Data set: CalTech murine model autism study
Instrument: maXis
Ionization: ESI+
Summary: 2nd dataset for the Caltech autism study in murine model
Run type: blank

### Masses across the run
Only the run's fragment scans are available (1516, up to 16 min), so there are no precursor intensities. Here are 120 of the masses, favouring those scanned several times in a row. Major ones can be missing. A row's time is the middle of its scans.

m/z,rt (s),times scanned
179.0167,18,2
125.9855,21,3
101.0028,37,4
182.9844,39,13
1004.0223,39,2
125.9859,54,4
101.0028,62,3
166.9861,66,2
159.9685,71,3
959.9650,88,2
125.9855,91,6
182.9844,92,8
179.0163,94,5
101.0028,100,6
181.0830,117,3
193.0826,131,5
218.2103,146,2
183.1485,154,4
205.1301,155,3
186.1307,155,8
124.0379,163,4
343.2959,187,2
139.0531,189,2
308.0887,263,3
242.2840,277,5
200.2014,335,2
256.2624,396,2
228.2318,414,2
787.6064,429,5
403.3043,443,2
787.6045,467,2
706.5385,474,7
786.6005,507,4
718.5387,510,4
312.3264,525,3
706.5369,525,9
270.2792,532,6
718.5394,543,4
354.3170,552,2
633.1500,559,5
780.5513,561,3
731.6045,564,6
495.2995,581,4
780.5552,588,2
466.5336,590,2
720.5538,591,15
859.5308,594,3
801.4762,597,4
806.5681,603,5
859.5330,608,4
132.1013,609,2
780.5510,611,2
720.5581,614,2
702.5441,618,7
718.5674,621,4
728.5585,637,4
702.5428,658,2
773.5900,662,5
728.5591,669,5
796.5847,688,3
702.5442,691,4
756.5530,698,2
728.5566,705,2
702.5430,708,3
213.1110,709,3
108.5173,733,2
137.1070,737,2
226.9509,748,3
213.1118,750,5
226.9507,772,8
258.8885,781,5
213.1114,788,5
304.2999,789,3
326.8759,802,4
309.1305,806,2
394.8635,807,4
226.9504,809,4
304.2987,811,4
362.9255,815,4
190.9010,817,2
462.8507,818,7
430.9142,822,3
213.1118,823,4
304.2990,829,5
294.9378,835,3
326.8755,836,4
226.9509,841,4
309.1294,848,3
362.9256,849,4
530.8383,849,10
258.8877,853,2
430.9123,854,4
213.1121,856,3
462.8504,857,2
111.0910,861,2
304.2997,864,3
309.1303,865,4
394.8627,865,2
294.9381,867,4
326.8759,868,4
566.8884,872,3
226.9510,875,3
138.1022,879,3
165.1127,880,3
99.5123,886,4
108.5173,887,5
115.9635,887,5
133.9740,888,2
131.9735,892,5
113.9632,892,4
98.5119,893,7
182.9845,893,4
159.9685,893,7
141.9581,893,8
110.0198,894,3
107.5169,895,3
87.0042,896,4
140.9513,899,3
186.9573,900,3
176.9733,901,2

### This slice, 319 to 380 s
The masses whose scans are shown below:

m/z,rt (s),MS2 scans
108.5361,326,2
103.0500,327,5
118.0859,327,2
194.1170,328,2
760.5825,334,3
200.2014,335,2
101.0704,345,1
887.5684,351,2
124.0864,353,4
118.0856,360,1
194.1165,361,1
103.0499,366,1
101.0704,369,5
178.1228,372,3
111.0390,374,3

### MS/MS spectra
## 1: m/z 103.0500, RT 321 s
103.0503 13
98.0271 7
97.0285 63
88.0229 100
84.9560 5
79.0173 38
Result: Best ion formula, uncertain: C3H7N2O2+. This scan alone may not settle the call. Much of the strong signal is not assigned to this ion.

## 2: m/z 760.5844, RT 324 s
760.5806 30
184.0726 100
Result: Fragments are those of a phosphatidylcholine. Mass fits PC 34:1, C42H82NO8P, as [M+H]+.
Peak assignments: 760.5806 precursor | 184.0726 C5H15NO4P+

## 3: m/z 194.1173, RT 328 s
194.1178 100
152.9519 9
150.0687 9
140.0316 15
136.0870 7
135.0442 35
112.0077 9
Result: The ion is C11H16NO2+.
Peak assignments: 194.1178 precursor | 135.0442 C8H7O2+ (C3H9N lost)

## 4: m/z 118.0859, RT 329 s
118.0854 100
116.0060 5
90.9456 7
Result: The ion is C5H12NO2+. This scan alone may not settle the call.

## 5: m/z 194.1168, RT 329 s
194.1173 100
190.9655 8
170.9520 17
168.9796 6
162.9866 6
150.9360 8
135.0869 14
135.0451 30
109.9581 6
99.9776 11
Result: Best ion formula, uncertain: C11H16NO2+.

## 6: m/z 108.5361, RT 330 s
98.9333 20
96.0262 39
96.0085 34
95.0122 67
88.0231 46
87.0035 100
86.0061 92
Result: Formula: undetermined. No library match.

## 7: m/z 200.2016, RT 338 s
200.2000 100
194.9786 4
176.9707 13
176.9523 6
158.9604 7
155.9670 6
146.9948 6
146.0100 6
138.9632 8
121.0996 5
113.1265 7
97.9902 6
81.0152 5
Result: Best ion formula, uncertain: C12H26NO+. This scan alone may not settle the call.

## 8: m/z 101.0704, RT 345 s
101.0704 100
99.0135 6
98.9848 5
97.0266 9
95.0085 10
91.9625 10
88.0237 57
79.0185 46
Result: Ion C4H9N2O+, likely [M+H]+ of C4H8N2O; structure open.

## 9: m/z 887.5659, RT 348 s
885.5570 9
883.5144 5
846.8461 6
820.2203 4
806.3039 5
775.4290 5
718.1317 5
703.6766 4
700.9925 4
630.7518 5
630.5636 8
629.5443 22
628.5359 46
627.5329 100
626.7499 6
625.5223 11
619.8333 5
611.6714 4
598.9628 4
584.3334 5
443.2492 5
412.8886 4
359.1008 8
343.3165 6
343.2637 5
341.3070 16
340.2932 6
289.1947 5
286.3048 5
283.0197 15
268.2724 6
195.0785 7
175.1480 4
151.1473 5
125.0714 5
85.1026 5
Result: Probably PI 38:4, C47H83O13P, as [M+H]+.
Peak assignments: 627.5329 C41H71O4+ | 625.5223 C41H69O4+ | 359.1008 C19H20O5P+ | 343.2637 C23H35O2+ | 341.3070 C21H41O3+ | 289.1947 C22H25+ | 283.0197 C8H12O9P+ | 175.1480 C13H19+ | 151.1473 C11H19+

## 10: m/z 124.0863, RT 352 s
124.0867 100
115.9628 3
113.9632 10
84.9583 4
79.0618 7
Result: Best ion formula, uncertain: C6H10N3+.

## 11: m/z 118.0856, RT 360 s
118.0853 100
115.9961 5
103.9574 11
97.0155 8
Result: Best ion formula, uncertain: C5H12NO2+.

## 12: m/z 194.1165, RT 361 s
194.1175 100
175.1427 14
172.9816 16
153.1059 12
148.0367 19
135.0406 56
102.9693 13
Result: Best ion formula, uncertain: C11H16NO2+. This scan alone may not settle the call. Much of the strong signal is not assigned to this ion.

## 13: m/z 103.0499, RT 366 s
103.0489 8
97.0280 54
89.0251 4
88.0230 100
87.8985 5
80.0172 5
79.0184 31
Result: Best ion formula, uncertain: C3H7N2O2+. This scan alone may not settle the call. Much of the strong signal is not assigned to this ion.

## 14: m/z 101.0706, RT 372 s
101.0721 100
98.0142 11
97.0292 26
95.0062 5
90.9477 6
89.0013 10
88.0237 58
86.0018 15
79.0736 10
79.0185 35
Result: Ion C4H9N2O+, likely [M+H]+ of C4H8N2O; structure open. Much of the strong signal is not assigned to this ion.

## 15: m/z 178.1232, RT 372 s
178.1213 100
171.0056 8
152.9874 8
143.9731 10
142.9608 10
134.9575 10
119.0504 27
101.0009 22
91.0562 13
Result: Best ion formula, uncertain: C11H16NO+.

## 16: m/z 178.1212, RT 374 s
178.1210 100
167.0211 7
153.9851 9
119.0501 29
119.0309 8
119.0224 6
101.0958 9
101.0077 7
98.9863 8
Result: The ion is C11H16NO+. This scan alone may not settle the call.

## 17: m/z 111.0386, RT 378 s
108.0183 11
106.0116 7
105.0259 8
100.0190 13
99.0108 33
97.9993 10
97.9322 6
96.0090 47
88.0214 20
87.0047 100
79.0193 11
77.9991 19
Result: Formula: undetermined. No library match.

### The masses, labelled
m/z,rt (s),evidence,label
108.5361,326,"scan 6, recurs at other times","unknown (perhaps background, or a peak's tail)"
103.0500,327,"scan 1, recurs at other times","tentatively C3H7N2O2+ (the spectrum may be mixed) (perhaps background, or a peak's tail)"
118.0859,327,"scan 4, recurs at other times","probably C5H12NO2+ (perhaps background, or a peak's tail)"
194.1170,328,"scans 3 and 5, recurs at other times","C11H16NO2+ (perhaps background, or a peak's tail)"
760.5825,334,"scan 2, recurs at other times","PC 34:1, C42H82NO8P [M+H]+ (perhaps background, or a peak's tail)"
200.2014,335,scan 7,tentatively C12H26NO+
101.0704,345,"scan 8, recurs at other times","probably C4H8N2O [M+H]+ (perhaps background, or a peak's tail)"
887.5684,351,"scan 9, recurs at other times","likely PI 38:4, C47H83O13P [M+H]+ (perhaps background, or a peak's tail)"
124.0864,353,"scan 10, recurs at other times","tentatively C6H10N3+ (perhaps background, or a peak's tail)"
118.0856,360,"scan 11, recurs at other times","tentatively C5H12NO2+ (perhaps background, or a peak's tail)"
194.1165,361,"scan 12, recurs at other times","tentatively C11H16NO2+ (the spectrum may be mixed) (perhaps background, or a peak's tail)"
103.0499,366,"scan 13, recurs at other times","tentatively C3H7N2O2+ (the spectrum may be mixed) (perhaps background, or a peak's tail)"
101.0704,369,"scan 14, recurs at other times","probably C4H8N2O [M+H]+ (the spectrum may be mixed) (perhaps background, or a peak's tail)"
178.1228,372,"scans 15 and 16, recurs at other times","tentatively C11H16NO+ (perhaps background, or a peak's tail)"
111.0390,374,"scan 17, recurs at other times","unknown (perhaps background, or a peak's tail)"